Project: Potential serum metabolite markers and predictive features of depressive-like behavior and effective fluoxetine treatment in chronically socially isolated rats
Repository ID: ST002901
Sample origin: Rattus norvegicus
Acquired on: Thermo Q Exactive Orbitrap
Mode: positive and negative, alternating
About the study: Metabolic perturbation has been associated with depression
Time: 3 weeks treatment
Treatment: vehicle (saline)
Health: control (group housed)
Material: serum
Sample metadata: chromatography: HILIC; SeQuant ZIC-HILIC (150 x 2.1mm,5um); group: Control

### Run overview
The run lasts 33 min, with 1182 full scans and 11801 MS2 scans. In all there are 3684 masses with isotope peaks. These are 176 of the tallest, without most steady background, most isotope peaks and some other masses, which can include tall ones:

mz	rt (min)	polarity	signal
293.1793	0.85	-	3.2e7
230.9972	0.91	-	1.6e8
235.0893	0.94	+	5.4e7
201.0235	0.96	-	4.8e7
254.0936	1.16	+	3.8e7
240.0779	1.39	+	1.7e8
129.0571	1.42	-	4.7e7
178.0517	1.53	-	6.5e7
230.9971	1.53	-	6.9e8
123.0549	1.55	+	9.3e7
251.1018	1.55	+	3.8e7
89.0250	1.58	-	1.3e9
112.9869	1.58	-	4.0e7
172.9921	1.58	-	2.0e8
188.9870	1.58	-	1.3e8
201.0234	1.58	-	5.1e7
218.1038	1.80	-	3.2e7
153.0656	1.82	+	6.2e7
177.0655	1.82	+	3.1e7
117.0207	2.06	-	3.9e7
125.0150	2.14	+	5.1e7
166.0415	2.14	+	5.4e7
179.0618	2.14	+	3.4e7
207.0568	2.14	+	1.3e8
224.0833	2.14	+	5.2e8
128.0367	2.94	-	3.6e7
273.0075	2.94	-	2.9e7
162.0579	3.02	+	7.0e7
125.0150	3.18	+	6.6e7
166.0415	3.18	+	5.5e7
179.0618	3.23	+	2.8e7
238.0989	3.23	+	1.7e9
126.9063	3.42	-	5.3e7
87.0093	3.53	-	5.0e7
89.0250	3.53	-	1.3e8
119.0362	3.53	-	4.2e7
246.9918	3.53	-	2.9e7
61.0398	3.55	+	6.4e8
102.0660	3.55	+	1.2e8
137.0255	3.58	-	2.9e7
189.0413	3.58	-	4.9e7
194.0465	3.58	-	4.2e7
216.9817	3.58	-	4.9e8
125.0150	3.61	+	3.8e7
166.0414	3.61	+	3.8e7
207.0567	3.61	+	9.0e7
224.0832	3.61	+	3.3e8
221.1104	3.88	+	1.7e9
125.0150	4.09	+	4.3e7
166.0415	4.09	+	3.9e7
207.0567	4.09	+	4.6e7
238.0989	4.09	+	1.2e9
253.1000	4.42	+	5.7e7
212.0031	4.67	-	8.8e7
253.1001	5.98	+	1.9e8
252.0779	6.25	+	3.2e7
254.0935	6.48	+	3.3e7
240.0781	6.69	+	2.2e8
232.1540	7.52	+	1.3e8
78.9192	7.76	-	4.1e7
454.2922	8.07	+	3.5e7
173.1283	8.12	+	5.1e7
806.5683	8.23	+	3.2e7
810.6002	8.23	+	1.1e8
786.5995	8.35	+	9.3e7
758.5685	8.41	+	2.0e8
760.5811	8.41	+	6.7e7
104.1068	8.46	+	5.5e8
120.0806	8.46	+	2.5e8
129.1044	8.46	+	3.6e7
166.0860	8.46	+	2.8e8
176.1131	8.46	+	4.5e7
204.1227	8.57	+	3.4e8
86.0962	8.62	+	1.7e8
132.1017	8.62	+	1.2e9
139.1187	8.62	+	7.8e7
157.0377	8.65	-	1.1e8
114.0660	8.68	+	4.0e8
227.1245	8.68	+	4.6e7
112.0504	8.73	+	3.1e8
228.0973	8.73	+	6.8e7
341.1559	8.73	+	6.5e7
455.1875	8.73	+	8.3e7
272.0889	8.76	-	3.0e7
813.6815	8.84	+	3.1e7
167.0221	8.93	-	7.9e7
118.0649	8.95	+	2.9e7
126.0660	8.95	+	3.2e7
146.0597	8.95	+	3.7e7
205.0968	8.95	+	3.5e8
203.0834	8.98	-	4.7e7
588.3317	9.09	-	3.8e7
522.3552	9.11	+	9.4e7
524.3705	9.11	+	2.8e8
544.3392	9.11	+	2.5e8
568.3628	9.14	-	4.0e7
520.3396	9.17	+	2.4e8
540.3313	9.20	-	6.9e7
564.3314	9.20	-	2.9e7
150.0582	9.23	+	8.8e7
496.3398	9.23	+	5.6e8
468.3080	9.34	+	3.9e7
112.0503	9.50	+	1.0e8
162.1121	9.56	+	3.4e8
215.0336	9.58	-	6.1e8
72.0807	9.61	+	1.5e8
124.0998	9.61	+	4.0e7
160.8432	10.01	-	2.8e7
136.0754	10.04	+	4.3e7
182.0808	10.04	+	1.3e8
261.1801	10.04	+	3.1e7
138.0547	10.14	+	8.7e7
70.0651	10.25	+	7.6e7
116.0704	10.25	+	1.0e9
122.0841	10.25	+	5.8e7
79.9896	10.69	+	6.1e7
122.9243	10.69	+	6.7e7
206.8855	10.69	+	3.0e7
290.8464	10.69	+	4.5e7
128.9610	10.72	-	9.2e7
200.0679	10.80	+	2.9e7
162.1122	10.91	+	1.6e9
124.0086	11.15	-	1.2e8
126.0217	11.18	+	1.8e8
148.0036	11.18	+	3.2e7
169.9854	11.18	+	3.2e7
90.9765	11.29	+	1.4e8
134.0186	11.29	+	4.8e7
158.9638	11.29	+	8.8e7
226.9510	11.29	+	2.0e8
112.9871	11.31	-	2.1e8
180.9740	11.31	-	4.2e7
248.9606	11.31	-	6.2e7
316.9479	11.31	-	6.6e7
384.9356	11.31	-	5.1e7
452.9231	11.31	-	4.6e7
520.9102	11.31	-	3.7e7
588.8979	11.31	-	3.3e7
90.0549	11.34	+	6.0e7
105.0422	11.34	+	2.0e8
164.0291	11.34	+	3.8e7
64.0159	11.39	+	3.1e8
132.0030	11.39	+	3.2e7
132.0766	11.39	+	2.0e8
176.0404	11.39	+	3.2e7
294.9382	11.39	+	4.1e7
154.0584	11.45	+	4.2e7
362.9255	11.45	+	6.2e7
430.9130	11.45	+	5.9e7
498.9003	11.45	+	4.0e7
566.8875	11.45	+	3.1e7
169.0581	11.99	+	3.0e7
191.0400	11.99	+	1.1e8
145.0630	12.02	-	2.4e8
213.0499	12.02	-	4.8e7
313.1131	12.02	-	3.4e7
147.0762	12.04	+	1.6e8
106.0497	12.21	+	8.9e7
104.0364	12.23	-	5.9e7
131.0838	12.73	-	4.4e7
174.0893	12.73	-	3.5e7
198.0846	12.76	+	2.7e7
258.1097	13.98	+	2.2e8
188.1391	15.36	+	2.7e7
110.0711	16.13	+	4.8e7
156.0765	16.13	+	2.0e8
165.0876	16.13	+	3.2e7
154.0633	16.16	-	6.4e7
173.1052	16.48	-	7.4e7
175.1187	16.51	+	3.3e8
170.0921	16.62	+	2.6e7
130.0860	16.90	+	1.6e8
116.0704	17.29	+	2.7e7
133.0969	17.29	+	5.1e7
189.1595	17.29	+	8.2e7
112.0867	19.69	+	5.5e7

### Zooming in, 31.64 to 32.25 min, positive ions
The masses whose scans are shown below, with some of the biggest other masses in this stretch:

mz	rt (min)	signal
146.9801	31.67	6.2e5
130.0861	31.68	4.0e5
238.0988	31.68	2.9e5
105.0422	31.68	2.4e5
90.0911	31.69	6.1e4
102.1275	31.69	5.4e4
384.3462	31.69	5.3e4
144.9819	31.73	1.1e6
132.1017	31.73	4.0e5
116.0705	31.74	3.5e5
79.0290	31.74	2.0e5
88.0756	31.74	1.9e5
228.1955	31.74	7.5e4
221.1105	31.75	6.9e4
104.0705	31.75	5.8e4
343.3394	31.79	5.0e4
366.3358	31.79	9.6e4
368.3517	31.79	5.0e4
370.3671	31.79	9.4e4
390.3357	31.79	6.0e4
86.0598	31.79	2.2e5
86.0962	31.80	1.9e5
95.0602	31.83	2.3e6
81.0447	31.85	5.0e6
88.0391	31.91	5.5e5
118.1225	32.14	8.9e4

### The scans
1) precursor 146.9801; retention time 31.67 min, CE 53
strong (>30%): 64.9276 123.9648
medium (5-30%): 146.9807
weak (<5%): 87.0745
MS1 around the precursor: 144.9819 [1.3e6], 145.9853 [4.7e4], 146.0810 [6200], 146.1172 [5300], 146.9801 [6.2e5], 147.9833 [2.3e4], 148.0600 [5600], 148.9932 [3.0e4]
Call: Reads as inorganic or metal-containing ion. This scan alone may not settle the call.

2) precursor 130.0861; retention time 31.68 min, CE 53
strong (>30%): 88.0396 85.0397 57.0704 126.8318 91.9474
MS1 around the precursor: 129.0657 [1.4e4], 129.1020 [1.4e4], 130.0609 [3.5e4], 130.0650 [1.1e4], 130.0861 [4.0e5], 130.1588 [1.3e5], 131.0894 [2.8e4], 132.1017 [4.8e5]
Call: The ion is C6H12NO2+.

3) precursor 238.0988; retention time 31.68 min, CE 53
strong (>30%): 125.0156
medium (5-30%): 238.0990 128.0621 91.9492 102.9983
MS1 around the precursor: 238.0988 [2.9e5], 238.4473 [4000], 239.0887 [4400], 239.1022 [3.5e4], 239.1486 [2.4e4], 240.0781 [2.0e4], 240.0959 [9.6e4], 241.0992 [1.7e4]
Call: The ion is C13H17ClNO+. Class: Benzene and substituted derivatives.
Peak formulas, by exact mass:
- m/z 125.0156 C7H6Cl+
- m/z 128.0621 C10H8+•
- m/z 238.0990 C13H17ClNO+ (precursor)

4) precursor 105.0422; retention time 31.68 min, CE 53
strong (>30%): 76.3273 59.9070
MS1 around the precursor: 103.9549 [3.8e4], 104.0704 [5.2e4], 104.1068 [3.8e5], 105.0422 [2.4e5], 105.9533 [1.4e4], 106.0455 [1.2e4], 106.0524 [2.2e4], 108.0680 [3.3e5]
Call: The ion is C4H6N2Na+. This ion alone may not settle the call.

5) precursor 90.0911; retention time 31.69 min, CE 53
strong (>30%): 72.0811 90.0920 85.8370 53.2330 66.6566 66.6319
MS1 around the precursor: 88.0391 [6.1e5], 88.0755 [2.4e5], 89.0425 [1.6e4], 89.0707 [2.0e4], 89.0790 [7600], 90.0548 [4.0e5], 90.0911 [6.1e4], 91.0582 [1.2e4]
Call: The ion is C4H12NO+. This scan alone may not settle the call. The spectrum may be mixed.

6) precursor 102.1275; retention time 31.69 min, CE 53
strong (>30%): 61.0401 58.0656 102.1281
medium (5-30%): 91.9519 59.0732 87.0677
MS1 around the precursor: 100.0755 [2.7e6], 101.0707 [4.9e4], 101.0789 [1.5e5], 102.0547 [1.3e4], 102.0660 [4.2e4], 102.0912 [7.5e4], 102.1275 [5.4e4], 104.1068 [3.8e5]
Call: Likely formula C6H15N ([M+H]+, ion C6H16N+). The spectrum may be mixed.

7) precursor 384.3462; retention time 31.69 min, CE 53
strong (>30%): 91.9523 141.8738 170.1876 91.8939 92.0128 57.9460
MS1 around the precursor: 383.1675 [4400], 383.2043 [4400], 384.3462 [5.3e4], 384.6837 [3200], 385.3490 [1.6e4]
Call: Best ion formula, uncertain: C23H46NO3+. This ion alone may not settle the call. Some main peaks are unassigned, so the spectrum may be mixed.

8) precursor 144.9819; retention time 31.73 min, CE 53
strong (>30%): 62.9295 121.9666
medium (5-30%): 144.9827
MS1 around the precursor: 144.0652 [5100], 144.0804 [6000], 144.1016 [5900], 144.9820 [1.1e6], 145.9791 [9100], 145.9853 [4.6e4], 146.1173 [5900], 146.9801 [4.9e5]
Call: Reads as inorganic or metal-containing ion.

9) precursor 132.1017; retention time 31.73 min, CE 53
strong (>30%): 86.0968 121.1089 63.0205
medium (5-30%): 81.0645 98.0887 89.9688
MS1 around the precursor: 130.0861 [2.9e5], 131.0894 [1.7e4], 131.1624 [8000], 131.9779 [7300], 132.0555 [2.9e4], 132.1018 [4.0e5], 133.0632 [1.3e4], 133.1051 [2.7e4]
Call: Likely formula C6H13NO2 ([M+H]+, ion C6H14NO2+). Some main peaks are unassigned, so the spectrum may be mixed.

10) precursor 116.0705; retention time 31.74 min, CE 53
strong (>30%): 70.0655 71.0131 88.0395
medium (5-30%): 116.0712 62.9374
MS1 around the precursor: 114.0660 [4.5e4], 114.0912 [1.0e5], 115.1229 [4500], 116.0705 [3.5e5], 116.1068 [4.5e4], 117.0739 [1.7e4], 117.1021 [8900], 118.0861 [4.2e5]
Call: Likely formula C5H9NO2 ([M+H]+, ion C5H10NO2+).
Peak formulas, by exact mass:
- m/z 70.0655 C4H8N+ (loss of CH2O2)
- m/z 71.0131 C3H3O2+ (loss of C2H7N)
- m/z 88.0395 C3H6NO2+ (loss of C2H4)
- m/z 116.0712 C5H10NO2+ (precursor)

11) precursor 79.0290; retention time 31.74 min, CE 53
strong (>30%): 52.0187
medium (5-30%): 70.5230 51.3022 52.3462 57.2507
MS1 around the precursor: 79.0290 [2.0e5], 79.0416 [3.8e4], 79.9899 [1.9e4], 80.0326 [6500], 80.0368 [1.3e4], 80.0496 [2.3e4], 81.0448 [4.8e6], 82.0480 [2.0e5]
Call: Likely formula C4H2N2 ([M+H]+, ion C4H3N2+). This scan alone may not settle the call.
Peak formulas, by exact mass:
- m/z 52.0187 C3H2N+ (loss of HCN)

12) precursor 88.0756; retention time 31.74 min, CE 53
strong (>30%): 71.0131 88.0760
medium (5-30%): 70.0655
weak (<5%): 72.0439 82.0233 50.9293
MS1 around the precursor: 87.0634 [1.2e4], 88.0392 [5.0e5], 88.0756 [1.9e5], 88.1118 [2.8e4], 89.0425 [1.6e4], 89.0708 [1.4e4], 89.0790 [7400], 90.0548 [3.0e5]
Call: Best ion formula, uncertain: C4H10NO+. This scan alone may not settle the call. Some main peaks are unassigned, so the spectrum may be mixed. The spectrum may be mixed.

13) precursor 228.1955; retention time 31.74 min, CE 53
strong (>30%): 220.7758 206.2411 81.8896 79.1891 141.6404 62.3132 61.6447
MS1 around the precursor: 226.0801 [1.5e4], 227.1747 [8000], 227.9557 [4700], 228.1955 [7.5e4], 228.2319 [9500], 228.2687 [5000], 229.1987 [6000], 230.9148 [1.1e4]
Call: The ion is C13H26NO2+. Some main peaks are unassigned, so the spectrum may be mixed.

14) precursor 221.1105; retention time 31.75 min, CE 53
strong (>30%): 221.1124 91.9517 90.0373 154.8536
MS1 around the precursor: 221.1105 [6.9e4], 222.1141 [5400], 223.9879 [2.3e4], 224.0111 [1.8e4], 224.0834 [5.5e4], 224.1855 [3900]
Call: Best ion formula, uncertain: C12H17N2S+.

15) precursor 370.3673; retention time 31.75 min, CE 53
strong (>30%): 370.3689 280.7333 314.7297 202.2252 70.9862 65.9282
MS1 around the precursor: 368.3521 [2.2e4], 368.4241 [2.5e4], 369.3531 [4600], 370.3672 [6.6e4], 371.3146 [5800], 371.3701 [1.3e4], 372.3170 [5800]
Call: Best ion formula, uncertain: C23H48NO2+. This scan alone may not settle the call. Some main peaks are unassigned, so the spectrum may be mixed.

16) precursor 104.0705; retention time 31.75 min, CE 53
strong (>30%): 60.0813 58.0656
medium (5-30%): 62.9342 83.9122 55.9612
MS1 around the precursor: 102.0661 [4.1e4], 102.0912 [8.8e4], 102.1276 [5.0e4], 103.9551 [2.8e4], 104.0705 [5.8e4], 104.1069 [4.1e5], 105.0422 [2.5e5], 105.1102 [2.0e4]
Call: Likely formula C4H9NO2 ([M+H]+, ion C4H10NO2+). The spectrum may be mixed.
Peak formulas, by exact mass:
- m/z 58.0656 C3H8N+ (loss of CH2O2)
- m/z 60.0813 C3H10N+ (loss of CO2)
Structure candidates for C4H9NO2 [M+H]+, most likely first:
- N-Ethylglycine, CCNCC(=O)O (0.33)
- Dimethylglycine, CN(C)CC(=O)O (0.07)
- propylcarbamic acid, CCCNC(=O)O (0.06)
- not listed (0.54)

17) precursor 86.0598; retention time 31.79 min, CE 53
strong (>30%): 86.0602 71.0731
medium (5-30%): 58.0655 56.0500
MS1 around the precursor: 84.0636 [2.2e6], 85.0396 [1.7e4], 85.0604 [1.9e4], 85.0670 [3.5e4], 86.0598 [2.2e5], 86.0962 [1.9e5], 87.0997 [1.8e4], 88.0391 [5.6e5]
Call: Likely formula C4H7NO ([M+H]+, ion C4H8NO+).

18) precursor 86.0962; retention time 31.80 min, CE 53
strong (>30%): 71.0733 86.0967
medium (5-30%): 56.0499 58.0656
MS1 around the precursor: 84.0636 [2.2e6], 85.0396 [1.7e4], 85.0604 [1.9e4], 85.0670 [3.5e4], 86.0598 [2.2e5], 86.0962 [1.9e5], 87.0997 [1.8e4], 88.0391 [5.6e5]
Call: The ion is C5H12N+. Class: Organonitrogen compounds.
Peak formulas, by exact mass:
- m/z 56.0499 C3H6N+ (loss of C2H6)
- m/z 58.0656 C3H8N+ (loss of C2H4)
- m/z 86.0967 C5H12N+ (precursor)

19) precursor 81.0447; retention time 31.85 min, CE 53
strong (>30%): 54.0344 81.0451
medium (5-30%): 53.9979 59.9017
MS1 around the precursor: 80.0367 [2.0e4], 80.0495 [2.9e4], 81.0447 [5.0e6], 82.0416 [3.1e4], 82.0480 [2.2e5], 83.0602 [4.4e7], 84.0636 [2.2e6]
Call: The ion is C4H5N2+.
Peak formulas, by exact mass:
- m/z 54.0344 C3H4N+ (loss of HCN)
- m/z 81.0451 C4H5N2+ (precursor)
Structure candidates for C4H4N2 [M+H]+, most likely first:
- Pyrimidine, c1cncnc1 (0.09)
- Pyrazine, c1cnccn1 (0.07)
- not listed (0.84)

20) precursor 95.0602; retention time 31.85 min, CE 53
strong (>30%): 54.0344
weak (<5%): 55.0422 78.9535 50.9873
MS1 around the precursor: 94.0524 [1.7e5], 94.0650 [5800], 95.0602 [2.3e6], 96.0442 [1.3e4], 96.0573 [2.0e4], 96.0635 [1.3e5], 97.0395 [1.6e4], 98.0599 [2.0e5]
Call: The ion is C5H7N2+.
Peak formulas, by exact mass:
- m/z 54.0344 C3H4N+ (loss of C2H3N)

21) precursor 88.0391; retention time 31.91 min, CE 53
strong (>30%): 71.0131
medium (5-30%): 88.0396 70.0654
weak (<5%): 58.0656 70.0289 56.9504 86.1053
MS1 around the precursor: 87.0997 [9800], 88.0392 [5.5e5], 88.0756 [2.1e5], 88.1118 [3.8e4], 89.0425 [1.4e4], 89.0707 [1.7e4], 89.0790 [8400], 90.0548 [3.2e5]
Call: The ion is C3H6NO2+.
Peak formulas, by exact mass:
- m/z 71.0131 C3H3O2+ (loss of NH3)
- m/z 88.0396 C3H6NO2+ (precursor)

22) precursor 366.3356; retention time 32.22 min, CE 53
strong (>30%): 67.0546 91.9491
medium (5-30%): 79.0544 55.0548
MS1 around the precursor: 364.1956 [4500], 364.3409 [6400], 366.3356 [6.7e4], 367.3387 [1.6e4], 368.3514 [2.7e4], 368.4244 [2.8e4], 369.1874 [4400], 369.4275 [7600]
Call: The ion is C23H44NO2+.
Peak formulas, by exact mass:
- m/z 55.0548 C4H7+
- m/z 67.0546 C5H7+
- m/z 79.0544 C6H7+

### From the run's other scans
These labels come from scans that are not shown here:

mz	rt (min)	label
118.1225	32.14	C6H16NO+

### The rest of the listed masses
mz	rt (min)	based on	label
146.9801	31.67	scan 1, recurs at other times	probably an inorganic or metal-containing ion (perhaps background, or a peak's tail)
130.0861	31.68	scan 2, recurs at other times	probably C6H12NO2+ (perhaps background, or a peak's tail)
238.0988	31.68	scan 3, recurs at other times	C13H17ClNO+ (perhaps background, or a peak's tail)
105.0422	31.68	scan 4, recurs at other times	probably C4H6N2Na+ (perhaps background, or a peak's tail)
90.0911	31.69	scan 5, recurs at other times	probably C4H12NO+ (the spectrum may be mixed) (perhaps background, or a peak's tail)
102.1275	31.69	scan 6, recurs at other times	probably C6H15N [M+H]+ (the spectrum may be mixed) (perhaps background, or a peak's tail)
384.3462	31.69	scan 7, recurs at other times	tentatively C23H46NO3+ (the spectrum may be mixed) (perhaps background, or a peak's tail)
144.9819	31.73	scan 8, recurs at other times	probably an inorganic or metal-containing ion (perhaps background, or a peak's tail)
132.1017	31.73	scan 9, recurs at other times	probably C6H13NO2 [M+H]+ (the spectrum may be mixed) (perhaps background, or a peak's tail)
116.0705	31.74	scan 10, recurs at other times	probably C5H9NO2 [M+H]+ (perhaps background, or a peak's tail)
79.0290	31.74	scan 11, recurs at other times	probably C4H2N2 [M+H]+ (perhaps background, or a peak's tail)
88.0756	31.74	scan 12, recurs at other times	tentatively C4H10NO+ (the spectrum may be mixed) (perhaps background, or a peak's tail)
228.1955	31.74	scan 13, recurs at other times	probably C13H26NO2+ (the spectrum may be mixed) (perhaps background, or a peak's tail)
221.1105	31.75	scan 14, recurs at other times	tentatively C12H17N2S+ (perhaps background, or a peak's tail)
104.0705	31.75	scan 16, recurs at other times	probably C4H9NO2 [M+H]+ (the spectrum may be mixed) (perhaps background, or a peak's tail)
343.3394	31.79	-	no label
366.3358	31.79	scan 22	C23H44NO2+
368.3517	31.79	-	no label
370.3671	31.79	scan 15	tentatively C23H48NO2+ (the spectrum may be mixed)
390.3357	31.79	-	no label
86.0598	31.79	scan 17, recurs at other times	probably C4H7NO [M+H]+ (perhaps background, or a peak's tail)
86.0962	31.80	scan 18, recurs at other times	C5H12N+ (perhaps background, or a peak's tail)
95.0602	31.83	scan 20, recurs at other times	C5H7N2+ (perhaps background, or a peak's tail)
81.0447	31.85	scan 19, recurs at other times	C4H5N2+ (perhaps background, or a peak's tail)
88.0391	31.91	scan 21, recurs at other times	C3H6NO2+ (perhaps background, or a peak's tail)